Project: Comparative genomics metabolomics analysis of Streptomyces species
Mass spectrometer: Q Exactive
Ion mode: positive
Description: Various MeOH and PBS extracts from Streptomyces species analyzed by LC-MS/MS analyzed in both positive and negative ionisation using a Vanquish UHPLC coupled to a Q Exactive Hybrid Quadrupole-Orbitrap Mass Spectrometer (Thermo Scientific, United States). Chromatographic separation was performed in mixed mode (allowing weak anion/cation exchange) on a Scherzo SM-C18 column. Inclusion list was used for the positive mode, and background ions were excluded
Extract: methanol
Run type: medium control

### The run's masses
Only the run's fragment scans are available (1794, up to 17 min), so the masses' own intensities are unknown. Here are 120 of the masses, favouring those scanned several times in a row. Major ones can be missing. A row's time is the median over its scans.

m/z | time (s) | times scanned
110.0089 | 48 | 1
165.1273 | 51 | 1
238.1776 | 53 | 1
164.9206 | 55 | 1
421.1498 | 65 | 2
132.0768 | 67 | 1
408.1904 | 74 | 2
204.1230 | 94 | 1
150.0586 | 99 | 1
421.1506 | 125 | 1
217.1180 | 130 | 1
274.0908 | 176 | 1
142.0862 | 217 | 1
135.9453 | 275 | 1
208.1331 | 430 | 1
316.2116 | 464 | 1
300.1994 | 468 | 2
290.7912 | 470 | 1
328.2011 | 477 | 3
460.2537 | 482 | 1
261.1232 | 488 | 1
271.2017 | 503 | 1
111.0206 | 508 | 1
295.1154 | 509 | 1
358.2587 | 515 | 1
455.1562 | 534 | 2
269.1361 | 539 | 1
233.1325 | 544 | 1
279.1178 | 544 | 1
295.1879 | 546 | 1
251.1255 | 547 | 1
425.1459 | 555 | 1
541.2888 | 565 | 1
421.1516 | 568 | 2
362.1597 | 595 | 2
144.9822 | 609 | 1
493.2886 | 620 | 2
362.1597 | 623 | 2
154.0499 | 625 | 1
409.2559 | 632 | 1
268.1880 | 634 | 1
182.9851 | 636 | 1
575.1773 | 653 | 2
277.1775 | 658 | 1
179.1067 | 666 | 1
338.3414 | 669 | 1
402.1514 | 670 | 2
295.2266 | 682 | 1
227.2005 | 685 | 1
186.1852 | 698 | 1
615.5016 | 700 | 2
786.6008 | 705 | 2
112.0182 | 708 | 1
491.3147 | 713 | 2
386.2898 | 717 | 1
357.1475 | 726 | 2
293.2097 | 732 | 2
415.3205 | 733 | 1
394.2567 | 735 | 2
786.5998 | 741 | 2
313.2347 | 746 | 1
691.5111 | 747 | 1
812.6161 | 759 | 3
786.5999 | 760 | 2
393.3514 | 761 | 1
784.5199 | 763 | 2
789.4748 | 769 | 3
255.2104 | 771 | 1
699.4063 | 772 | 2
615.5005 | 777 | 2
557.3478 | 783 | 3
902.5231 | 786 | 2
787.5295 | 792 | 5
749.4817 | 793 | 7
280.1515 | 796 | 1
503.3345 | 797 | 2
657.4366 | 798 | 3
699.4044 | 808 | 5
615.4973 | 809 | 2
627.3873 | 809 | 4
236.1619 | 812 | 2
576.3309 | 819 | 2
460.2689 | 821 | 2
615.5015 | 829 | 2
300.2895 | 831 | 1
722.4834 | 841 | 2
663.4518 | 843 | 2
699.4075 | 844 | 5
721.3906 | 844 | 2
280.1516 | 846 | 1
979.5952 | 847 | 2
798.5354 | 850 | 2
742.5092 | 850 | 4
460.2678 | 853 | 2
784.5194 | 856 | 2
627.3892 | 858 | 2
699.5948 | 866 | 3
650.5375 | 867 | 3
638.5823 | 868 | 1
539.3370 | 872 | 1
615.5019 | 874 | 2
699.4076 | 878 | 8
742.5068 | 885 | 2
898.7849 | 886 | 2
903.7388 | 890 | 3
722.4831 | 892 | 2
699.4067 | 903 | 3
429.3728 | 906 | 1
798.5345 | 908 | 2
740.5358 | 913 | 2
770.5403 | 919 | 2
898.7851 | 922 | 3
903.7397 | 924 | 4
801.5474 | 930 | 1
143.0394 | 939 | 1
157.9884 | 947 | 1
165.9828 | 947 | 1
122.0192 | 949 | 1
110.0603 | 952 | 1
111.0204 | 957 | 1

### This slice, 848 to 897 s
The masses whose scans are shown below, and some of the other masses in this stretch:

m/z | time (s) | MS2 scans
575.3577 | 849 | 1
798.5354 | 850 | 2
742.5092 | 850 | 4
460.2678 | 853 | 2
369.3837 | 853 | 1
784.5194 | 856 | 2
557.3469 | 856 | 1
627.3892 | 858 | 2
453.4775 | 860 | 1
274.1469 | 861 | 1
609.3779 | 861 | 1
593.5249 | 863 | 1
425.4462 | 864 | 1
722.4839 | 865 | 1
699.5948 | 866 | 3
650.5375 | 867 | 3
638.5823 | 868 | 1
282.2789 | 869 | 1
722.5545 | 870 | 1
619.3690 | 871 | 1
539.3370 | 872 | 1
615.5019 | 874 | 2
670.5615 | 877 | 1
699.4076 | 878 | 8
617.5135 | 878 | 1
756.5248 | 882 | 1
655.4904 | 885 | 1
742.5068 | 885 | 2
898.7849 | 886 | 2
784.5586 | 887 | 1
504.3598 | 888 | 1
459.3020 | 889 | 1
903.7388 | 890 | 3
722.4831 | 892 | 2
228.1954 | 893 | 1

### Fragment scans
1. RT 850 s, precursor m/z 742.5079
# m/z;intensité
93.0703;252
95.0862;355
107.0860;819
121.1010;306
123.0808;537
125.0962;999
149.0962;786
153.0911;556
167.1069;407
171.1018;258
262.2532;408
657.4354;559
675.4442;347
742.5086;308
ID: Ion formula C40H72NO11+; adduct and structure open.
Peaks: m/z 93.0703 C7H9+ | m/z 95.0862 C7H11+ | m/z 107.0860 C8H11+ | m/z 121.1010 C9H13+ | m/z 123.0808 C8H11O+ | m/z 125.0962 C8H13O+ | m/z 149.0962 C10H13O+ | m/z 153.0911 C9H13O2+ | m/z 167.1069 C10H15O2+ | m/z 171.1018 C9H15O3+ | m/z 262.2532 C18H32N+ | m/z 742.5086 C40H72NO11+ (precursor)

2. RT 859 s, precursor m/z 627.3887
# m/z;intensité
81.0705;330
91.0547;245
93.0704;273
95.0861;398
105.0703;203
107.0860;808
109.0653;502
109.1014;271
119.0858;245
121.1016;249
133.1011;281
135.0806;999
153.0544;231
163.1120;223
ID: Ion C37H55O8+; neutral C37H54O8, RDBE 11; structure open.
Peaks: m/z 81.0705 C6H9+ | m/z 91.0547 C7H7+ | m/z 93.0704 C7H9+ | m/z 95.0861 C7H11+ | m/z 105.0703 C8H9+ | m/z 107.0860 C8H11+ | m/z 109.0653 C7H9O+ | m/z 109.1014 C8H13+ | m/z 119.0858 C9H11+ | m/z 121.1016 C9H13+ | m/z 133.1011 C10H13+ | m/z 135.0806 C9H11O+ | m/z 153.0544 C8H9O3+ | m/z 163.1120 C11H15O+

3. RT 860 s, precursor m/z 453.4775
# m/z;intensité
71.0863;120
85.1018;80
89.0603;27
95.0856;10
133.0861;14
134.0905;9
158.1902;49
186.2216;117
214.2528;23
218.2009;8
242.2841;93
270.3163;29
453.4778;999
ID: Tentatively 1-dodecyl-3-hexadecylurea, CCCCCCCCCCCCCCCCNC(=O)NCCCCCCCCCCCC or a related isomer (C29H60N2O, [M+H]+). Class: Organic carbonic acids and derivatives.
Peaks: m/z 71.0863 C5H11+ | m/z 85.1018 C6H13+ | m/z 95.0856 C7H11+ | m/z 158.1902 C10H24N+ | m/z 186.2216 C12H28N+ | m/z 214.2528 C14H32N+ | m/z 242.2841 C16H36N+ | m/z 270.3163 C18H40N+ (C11H21NO lost) | m/z 453.4778 C29H61N2O+ (precursor)

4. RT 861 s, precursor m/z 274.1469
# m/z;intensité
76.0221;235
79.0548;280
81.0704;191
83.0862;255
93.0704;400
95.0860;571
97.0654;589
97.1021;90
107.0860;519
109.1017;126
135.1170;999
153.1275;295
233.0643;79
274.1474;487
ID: C13H24NO3S+; most likely C13H23NO3S as [M+H]+. No structure assigned.
Peaks: m/z 76.0221 C2H6NS+ (C11H18O3 lost) | m/z 79.0548 C6H7+ (C7H17NO3S lost) | m/z 81.0704 C6H9+ (C7H15NO3S lost) | m/z 83.0862 C6H11+ (C7H13NO3S lost) | m/z 93.0704 C7H9+ (C6H15NO3S lost) | m/z 95.0860 C7H11+ (C6H13NO3S lost) | m/z 97.0654 C6H9O+ (C7H15NO2S lost) | m/z 97.1021 C7H13+ (C6H11NO3S lost) | m/z 107.0860 C8H11+ (C5H13NO3S lost) | m/z 109.1017 C8H13+ (C5H11NO3S lost) | m/z 135.1170 C10H15+ (C3H9NO3S lost) | m/z 153.1275 C10H17O+ (C3H7NO2S lost) | m/z 274.1474 C13H24NO3S+ (precursor)
Possible structures for C13H23NO3S [M+H]+ (probability): CC1(O)CC2C(CC1SCC(N)C(=O)O)C2(C)C (6%) | CC1CCC(C(C)(C)SCC(N)C(=O)O)C(=O)C1 (5%) | none of these (89%)

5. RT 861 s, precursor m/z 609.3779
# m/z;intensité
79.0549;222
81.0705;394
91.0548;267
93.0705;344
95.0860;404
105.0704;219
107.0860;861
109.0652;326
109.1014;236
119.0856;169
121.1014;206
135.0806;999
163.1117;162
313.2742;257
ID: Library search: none. Ranked ion formulas (unconfirmed): C37H53O7+, score 0.84. Top candidate: [M+H]+ of C37H52O7. If C37H53O7+: fragments: 313.2742 C19H37O3+, 163.1117 C11H15O+, 135.0806 C9H11O+, 121.1014 C9H13+, 119.0856 C9H11+, 109.1014 C8H13+, 109.0652 C7H9O+, 107.0860 C8H11+, 105.0704 C8H9+, 95.0860 C7H11+, 93.0705 C7H9+, 91.0548 C7H7+, 81.0705 C6H9+, 79.0549 C6H7+.

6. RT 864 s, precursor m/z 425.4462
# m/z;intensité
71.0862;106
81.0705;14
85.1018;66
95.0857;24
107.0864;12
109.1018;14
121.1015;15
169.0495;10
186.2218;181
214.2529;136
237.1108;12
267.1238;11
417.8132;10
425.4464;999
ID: [M+H]+ of C27H56N2O; probably 1-dodecyl-3-tetradecylurea, CCCCCCCCCCCCCCNC(=O)NCCCCCCCCCCCC or a near isomer. Class: Organic carbonic acids and derivatives.
Peaks: m/z 71.0862 C5H11+ | m/z 81.0705 C6H9+ | m/z 85.1018 C6H13+ | m/z 95.0857 C7H11+ | m/z 107.0864 C8H11+ | m/z 109.1018 C8H13+ | m/z 121.1015 C9H13+ | m/z 186.2218 C12H28N+ | m/z 214.2529 C14H32N+ | m/z 425.4464 C27H57N2O+ (precursor)

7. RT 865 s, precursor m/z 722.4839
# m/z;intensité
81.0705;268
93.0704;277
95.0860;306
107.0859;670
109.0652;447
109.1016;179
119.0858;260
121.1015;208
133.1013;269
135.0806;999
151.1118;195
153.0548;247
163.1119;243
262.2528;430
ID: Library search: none. Ranked ion formulas (unconfirmed): C40H68NO10+, score 0.77. If C40H68NO10+: assigned ions: 262.2528 C18H32N+, 163.1119 C11H15O+, 153.0548 C8H9O3+, 151.1118 C10H15O+, 135.0806 C9H11O+, 133.1013 C10H13+, 121.1015 C9H13+, 119.0858 C9H11+, 109.1016 C8H13+, 109.0652 C7H9O+, 107.0859 C8H11+, 95.0860 C7H11+, 93.0704 C7H9+, 81.0705 C6H9+.

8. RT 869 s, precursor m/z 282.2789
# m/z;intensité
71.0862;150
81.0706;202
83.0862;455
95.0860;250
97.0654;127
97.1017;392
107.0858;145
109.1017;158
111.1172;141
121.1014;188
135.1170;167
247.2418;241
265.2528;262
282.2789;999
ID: Ion formula C18H36NO+; adduct and structure open. Class: Fatty Acyls.
Peaks: m/z 71.0862 C5H11+ | m/z 81.0706 C6H9+ | m/z 83.0862 C6H11+ (C12H25NO lost) | m/z 95.0860 C7H11+ (C11H25NO lost) | m/z 97.0654 C6H9O+ (C12H27N lost) | m/z 97.1017 C7H13+ (C11H23NO lost) | m/z 107.0858 C8H11+ | m/z 109.1017 C8H13+ (C10H23NO lost) | m/z 111.1172 C8H15+ (C10H21NO lost) | m/z 121.1014 C9H13+ | m/z 135.1170 C10H15+ | m/z 247.2418 C18H31+ (H2O + NH3 lost) | m/z 265.2528 C18H33O+ (NH3 lost) | m/z 282.2789 C18H36NO+ (precursor)

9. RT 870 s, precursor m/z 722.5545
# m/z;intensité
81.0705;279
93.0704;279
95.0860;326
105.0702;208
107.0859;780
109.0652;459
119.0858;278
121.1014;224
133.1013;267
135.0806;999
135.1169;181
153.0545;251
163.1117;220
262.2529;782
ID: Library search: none. Ranked ion formulas (unconfirmed): C42H76NO8+, score 0.36. Fragments with one fitting formula: 163.1117 C11H15O+, 153.0545 C8H9O3+, 135.1169 C10H15+, 135.0806 C9H11O+, 133.1013 C10H13+, 121.1014 C9H13+, 119.0858 C9H11+, 109.0652 C7H9O+, 107.0859 C8H11+, 105.0702 C8H9+, 95.0860 C7H11+, 93.0704 C7H9+, 81.0705 C6H9+.

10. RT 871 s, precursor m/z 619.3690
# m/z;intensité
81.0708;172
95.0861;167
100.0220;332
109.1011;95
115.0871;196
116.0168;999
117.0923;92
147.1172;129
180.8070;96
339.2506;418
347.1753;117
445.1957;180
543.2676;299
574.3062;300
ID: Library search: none. No formula scored well. Fragments with one fitting formula: 147.1172 C11H15+, 115.0871 C5H11N2O+, 109.1011 C8H13+, 95.0861 C7H11+.

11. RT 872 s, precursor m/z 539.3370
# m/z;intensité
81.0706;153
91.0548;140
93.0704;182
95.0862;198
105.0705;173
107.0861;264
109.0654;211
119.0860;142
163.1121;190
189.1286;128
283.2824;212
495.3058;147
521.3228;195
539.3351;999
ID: Ion formula probably C33H47O6+.
Peaks: m/z 81.0706 C6H9+ | m/z 91.0548 C7H7+ | m/z 93.0704 C7H9+ | m/z 95.0862 C7H11+ | m/z 105.0705 C8H9+ | m/z 107.0861 C8H11+ | m/z 109.0654 C7H9O+ | m/z 119.0860 C9H11+ | m/z 163.1121 C11H15O+ | m/z 189.1286 C13H17O+ | m/z 539.3351 C33H47O6+ (precursor)

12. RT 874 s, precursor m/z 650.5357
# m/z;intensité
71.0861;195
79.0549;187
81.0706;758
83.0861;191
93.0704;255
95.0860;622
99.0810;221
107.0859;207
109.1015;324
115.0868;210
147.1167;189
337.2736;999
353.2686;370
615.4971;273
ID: C39H72NO6+; most likely C39H68O6 as [M+NH4]+. No structure assigned. Class: Glycerolipids.
Peaks: m/z 71.0861 C5H11+ | m/z 79.0549 C6H7+ | m/z 81.0706 C6H9+ | m/z 83.0861 C6H11+ | m/z 93.0704 C7H9+ | m/z 95.0860 C7H11+ | m/z 99.0810 C6H11O+ | m/z 107.0859 C8H11+ | m/z 109.1015 C8H13+ | m/z 147.1167 C11H15+ | m/z 337.2736 C21H37O3+ | m/z 353.2686 C21H37O4+

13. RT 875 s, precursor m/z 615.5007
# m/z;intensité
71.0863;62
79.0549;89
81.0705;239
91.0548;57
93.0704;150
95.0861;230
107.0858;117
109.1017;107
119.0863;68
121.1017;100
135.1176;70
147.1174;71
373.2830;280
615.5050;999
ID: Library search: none. No formula scored well. Fragments with one fitting formula: 147.1174 C11H15+, 135.1176 C10H15+, 121.1017 C9H13+, 109.1017 C8H13+, 107.0858 C8H11+, 95.0861 C7H11+, 93.0704 C7H9+, 91.0548 C7H7+, 81.0705 C6H9+. Possible markers: 91.0548 (benzyl or tropylium).

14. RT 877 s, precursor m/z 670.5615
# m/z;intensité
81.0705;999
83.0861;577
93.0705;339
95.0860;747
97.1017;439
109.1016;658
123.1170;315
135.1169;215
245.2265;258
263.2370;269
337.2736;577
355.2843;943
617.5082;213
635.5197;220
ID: C39H76NO7+; most likely C39H72O7 as [M+NH4]+. No structure assigned.
Peaks: m/z 81.0705 C6H9+ | m/z 83.0861 C6H11+ | m/z 93.0705 C7H9+ | m/z 95.0860 C7H11+ | m/z 97.1017 C7H13+ | m/z 109.1016 C8H13+ | m/z 123.1170 C9H15+ | m/z 135.1169 C10H15+ | m/z 245.2265 C18H29+ | m/z 263.2370 C18H31O+ | m/z 337.2736 C21H37O3+ | m/z 355.2843 C21H39O4+

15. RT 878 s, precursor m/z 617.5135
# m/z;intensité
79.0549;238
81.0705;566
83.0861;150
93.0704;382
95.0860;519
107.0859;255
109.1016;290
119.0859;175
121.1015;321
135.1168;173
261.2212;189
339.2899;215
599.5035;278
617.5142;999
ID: Appears at about the same time as scan 14, and together they fit one molecule, C39H72O7, as [M+NH4]+ there and [M+H-2H2O]+ here. So this ion is probably C39H69O5+.
Peaks: m/z 79.0549 C6H7+ | m/z 81.0705 C6H9+ | m/z 83.0861 C6H11+ | m/z 93.0704 C7H9+ | m/z 95.0860 C7H11+ | m/z 107.0859 C8H11+ | m/z 109.1016 C8H13+ | m/z 119.0859 C9H11+ | m/z 121.1015 C9H13+ | m/z 135.1168 C10H15+ | m/z 261.2212 C18H29O+ | m/z 339.2899 C21H39O3+ | m/z 617.5142 C39H69O5+ (precursor)

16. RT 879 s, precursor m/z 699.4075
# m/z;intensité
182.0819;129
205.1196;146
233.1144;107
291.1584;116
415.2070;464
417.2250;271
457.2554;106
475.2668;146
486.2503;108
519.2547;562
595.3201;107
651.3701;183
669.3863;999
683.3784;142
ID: Ion formula probably C38H60NaO10+. A better scan would help confirm this.

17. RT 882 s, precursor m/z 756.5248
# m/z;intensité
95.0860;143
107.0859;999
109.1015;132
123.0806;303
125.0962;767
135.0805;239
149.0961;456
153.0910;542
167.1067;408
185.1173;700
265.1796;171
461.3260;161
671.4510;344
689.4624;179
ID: C41H74NO11+; most likely C41H70O11 as [M+NH4]+. No structure assigned.
Peaks: m/z 95.0860 C7H11+ | m/z 107.0859 C8H11+ | m/z 109.1015 C8H13+ | m/z 123.0806 C8H11O+ | m/z 125.0962 C8H13O+ | m/z 135.0805 C9H11O+ | m/z 149.0961 C10H13O+ | m/z 153.0910 C9H13O2+ | m/z 167.1067 C10H15O2+ | m/z 185.1173 C10H17O3+ | m/z 265.1796 C16H25O3+ | m/z 461.3260 C28H45O5+ | m/z 689.4624 C40H65O9+
Possible structures for C41H70O11 [M+NH4]+ (probability): COC1CC(CC2CCC(C)C(C(C)C(=O)O)O2)OC2(OC(C)(C3CCC(C)(C4OC(C5OC(CO)(OC)C(C)CC5C)CC4C)O3)CC2C)C1C (8%) | COCC1(O)OC(C2CC(C)C(C3(C)CCC(C4(C)CC(C)C5(OC(CC6CCC(C)C(C(C)C(=O)O)O6)CC(OC)C5C)O4)O3)O2)C(C)CC1C (4%) | COC(=O)C(C)C1OC(CC2CC(OC)C(C)C3(O2)OC(C)(C2CCC(C)(C4OC(C5OC(O)(CO)C(C)CC5C)CC4C)O2)CC3C)CCC1C (in silico) (4%) | COC1CC(CC(O)CCC(C)C=C(C)C(=O)O)OC2(OC(C)(C3CCC(C)(C4OC(C5OC(OC)(OC)C(C)CC5C)CC4C)O3)CC2C)C1C (4%) | none of these (80%)

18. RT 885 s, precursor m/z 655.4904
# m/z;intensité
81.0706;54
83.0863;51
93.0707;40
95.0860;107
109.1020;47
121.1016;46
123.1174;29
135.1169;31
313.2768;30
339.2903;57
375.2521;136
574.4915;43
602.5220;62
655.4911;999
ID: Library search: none. No formula scored well. Fragments with one fitting formula: 135.1169 C10H15+, 123.1174 C9H15+, 121.1016 C9H13+, 95.0860 C7H11+.

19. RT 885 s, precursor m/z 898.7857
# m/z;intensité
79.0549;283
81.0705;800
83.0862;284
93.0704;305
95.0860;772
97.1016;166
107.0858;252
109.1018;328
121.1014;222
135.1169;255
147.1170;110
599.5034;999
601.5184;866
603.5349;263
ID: [M+NH4]+ of TG 54:5, C57H100O6 (rule-based lipid annotation). Sum composition; the individual chains are not resolved.
Peaks: m/z 79.0549 C6H7+ | m/z 81.0705 C6H9+ | m/z 83.0862 C6H11+ | m/z 93.0704 C7H9+ | m/z 95.0860 C7H11+ | m/z 97.1016 C7H13+ | m/z 107.0858 C8H11+ | m/z 109.1018 C8H13+ | m/z 121.1014 C9H13+ | m/z 135.1169 C10H15+ | m/z 147.1170 C11H15+ | m/z 599.5034 C39H67O4+ | m/z 603.5349 C39H71O4+

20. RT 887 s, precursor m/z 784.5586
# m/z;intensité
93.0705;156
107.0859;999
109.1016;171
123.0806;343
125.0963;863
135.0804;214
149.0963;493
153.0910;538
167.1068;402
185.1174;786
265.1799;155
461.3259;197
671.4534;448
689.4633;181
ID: C43H78NO11+; most likely C43H74O11 as [M+NH4]+. No structure assigned.
Peaks: m/z 93.0705 C7H9+ | m/z 107.0859 C8H11+ | m/z 109.1016 C8H13+ | m/z 123.0806 C8H11O+ | m/z 125.0963 C8H13O+ | m/z 135.0804 C9H11O+ | m/z 149.0963 C10H13O+ | m/z 153.0910 C9H13O2+ | m/z 167.1068 C10H15O2+ | m/z 185.1174 C10H17O3+ | m/z 265.1799 C16H25O3+ | m/z 461.3259 C28H45O5+ | m/z 671.4534 C40H63O8+ | m/z 689.4633 C40H65O9+

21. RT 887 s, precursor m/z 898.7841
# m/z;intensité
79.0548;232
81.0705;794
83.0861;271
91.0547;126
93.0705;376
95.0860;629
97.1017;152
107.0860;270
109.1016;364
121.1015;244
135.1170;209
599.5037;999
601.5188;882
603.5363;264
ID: [M+NH4]+ of TG 54:5, C57H100O6 (rule-based lipid annotation). Sum composition; the individual chains are not resolved.
Peaks: m/z 79.0548 C6H7+ | m/z 81.0705 C6H9+ | m/z 83.0861 C6H11+ | m/z 91.0547 C7H7+ | m/z 93.0705 C7H9+ | m/z 95.0860 C7H11+ | m/z 97.1017 C7H13+ | m/z 107.0860 C8H11+ | m/z 109.1016 C8H13+ | m/z 121.1015 C9H13+ | m/z 135.1170 C10H15+ | m/z 599.5037 C39H67O4+ | m/z 601.5188 C39H69O4+ | m/z 603.5363 C39H71O4+

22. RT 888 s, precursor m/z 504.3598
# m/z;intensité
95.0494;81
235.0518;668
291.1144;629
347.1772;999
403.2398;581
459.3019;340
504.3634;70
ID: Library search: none. Ranked ion formulas (unconfirmed): C30H51NO3P+, score 0.24. Fragments with one fitting formula: 95.0494 C6H7O+.

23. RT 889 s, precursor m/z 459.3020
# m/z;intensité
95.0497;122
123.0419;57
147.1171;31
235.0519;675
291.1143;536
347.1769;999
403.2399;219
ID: Ion formula probably C28H44O3P+. Class: Benzene and substituted derivatives.
Peaks: m/z 235.0519 C12H12O3P+ | m/z 291.1143 C16H20O3P+ (C12H24 lost) | m/z 347.1769 C20H28O3P+ (C8H16 lost) | m/z 403.2399 C24H36O3P+ (C4H8 lost)
Possible structures for C28H43O3P [M+H]+ (probability): bis(2,4-ditert-butylphenyl) hydrogen phosphite, CC(C)(C)c1ccc(OP(O)Oc2ccc(C(C)(C)C)cc2C(C)(C)C)c(C(C)(C)C)c1 (45%) | none of these (55%)

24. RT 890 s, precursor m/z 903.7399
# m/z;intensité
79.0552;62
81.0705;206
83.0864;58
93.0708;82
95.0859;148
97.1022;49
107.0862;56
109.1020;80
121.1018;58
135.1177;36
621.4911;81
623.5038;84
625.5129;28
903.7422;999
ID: Elutes with scan 19, and together they fit one molecule, C57H100O6, as [M+NH4]+ there and [M+Na]+ here. The ion is then C57H100NaO6+.
Peaks: m/z 79.0552 C6H7+ | m/z 81.0705 C6H9+ | m/z 83.0864 C6H11+ | m/z 93.0708 C7H9+ | m/z 95.0859 C7H11+ | m/z 97.1022 C7H13+ | m/z 107.0862 C8H11+ | m/z 109.1020 C8H13+ | m/z 121.1018 C9H13+ | m/z 135.1177 C10H15+ | m/z 903.7422 C57H100NaO6+ (precursor)

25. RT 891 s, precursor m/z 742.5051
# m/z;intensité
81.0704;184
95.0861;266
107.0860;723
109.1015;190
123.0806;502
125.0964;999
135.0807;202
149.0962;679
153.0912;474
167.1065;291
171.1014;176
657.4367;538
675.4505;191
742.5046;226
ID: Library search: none. No formula scored well. Fragments with one fitting formula: 149.0962 C10H13O+, 135.0807 C9H11O+, 125.0964 C8H13O+, 123.0806 C8H11O+, 109.1015 C8H13+, 107.0860 C8H11+, 95.0861 C7H11+, 81.0704 C6H9+.

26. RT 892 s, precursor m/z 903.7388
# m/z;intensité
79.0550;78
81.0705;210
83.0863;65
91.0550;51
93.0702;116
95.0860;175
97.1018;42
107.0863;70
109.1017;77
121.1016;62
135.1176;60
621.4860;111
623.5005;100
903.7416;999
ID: Appears at about the same time as scan 19, and the two masses fit one molecule, C57H100O6, as [M+NH4]+ there and [M+Na]+ here. That would make the ion C57H100NaO6+.
Peaks: m/z 79.0550 C6H7+ | m/z 81.0705 C6H9+ | m/z 83.0863 C6H11+ | m/z 91.0550 C7H7+ | m/z 93.0702 C7H9+ | m/z 95.0860 C7H11+ | m/z 97.1018 C7H13+ | m/z 107.0863 C8H11+ | m/z 109.1017 C8H13+ | m/z 121.1016 C9H13+ | m/z 135.1176 C10H15+ | m/z 621.4860 C39H66NaO4+ | m/z 623.5005 C39H68NaO4+ | m/z 903.7416 C57H100NaO6+ (precursor)

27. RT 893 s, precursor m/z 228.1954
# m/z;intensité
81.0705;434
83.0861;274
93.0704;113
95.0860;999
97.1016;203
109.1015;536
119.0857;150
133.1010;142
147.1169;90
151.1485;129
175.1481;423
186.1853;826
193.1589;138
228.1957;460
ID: Ion formula C13H26NO2+; adduct and structure open.
Peaks: m/z 81.0705 C6H9+ (C7H17NO2 lost) | m/z 83.0861 C6H11+ (C7H15NO2 lost) | m/z 93.0704 C7H9+ | m/z 95.0860 C7H11+ (C6H15NO2 lost) | m/z 97.1016 C7H13+ (C6H13NO2 lost) | m/z 109.1015 C8H13+ (C5H13NO2 lost) | m/z 119.0857 C9H11+ | m/z 133.1010 C10H13+ | m/z 147.1169 C11H15+ | m/z 151.1485 C11H19+ (C2H7NO2 lost) | m/z 175.1481 C13H19+ (2 H2O + NH3 lost) | m/z 186.1853 C11H24NO+ (C2H2O lost) | m/z 193.1589 C13H21O+ (H2O + NH3 lost) | m/z 228.1957 C13H26NO2+ (precursor)

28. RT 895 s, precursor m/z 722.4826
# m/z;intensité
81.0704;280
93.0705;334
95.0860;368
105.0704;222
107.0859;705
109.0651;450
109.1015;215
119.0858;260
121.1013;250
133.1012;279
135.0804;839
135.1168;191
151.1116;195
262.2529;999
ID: Ion formula probably C40H68NO10+. Another ion of the same compound would help confirm this.
Peaks: m/z 81.0704 C6H9+ | m/z 93.0705 C7H9+ | m/z 95.0860 C7H11+ | m/z 105.0704 C8H9+ | m/z 107.0859 C8H11+ | m/z 109.0651 C7H9O+ | m/z 109.1015 C8H13+ | m/z 119.0858 C9H11+ | m/z 121.1013 C9H13+ | m/z 133.1012 C10H13+ | m/z 135.0804 C9H11O+ | m/z 135.1168 C10H15+ | m/z 151.1116 C10H15O+ | m/z 262.2529 C18H32N+

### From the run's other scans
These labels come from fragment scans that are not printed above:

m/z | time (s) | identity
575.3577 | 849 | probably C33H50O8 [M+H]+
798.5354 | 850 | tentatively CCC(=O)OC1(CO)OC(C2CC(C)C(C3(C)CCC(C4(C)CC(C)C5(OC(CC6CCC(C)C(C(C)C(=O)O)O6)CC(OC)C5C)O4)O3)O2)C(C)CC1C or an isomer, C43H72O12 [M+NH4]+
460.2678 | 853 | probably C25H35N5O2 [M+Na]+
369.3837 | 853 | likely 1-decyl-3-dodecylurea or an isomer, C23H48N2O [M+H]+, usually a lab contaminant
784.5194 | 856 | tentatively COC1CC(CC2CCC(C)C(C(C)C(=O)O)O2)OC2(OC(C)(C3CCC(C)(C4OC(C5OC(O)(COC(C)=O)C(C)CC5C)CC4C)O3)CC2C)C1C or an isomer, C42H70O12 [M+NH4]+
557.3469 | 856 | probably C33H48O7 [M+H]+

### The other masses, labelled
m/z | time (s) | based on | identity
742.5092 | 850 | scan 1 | C40H72NO11+
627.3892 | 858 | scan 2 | C37H55O8+
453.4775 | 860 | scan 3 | tentatively 1-dodecyl-3-hexadecylurea or an isomer, C29H60N2O [M+H]+, usually a lab contaminant
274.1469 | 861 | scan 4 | probably C13H23NO3S [M+H]+
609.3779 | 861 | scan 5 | unassigned
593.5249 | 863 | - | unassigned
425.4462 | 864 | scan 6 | likely 1-dodecyl-3-tetradecylurea or an isomer, C27H56N2O [M+H]+, usually a lab contaminant
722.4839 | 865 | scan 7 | unassigned
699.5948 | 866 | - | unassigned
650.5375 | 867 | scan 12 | probably C39H68O6 [M+NH4]+
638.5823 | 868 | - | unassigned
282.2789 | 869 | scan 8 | C18H36NO+
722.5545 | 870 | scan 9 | unassigned
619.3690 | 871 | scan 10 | unassigned
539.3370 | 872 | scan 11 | tentatively C33H47O6+
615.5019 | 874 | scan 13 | unassigned
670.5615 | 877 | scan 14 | probably C39H72O7 [M+NH4]+
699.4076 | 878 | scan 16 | tentatively C38H60NaO10+
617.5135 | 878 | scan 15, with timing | probably [M+H-2H2O]+ of the molecule that gives 670.5615 (C39H72O7)
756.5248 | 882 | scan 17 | probably C41H70O11 [M+NH4]+
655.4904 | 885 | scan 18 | unassigned
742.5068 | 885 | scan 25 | unassigned
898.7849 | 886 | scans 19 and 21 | TG 54:5, C57H100O6 [M+NH4]+
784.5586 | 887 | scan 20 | probably C43H74O11 [M+NH4]+
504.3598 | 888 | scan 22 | unassigned
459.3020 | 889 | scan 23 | tentatively C28H44O3P+
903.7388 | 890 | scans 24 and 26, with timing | probably [M+Na]+ of the molecule that gives 898.7849 (TG 54:5)
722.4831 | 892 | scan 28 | tentatively C40H68NO10+
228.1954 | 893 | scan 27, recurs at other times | C13H26NO2+ (perhaps background, or a peak's tail)

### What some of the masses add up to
- At 877 s, 2 masses probably come from one molecule, C39H72O7: 670.5615 [M+NH4]+ and 617.5135 [M+H-2H2O]+.
- At 886 s, 2 masses probably come from one molecule, TG 54:5 (C57H100O6): 898.7849 [M+NH4]+ and 903.7388 [M+Na]+.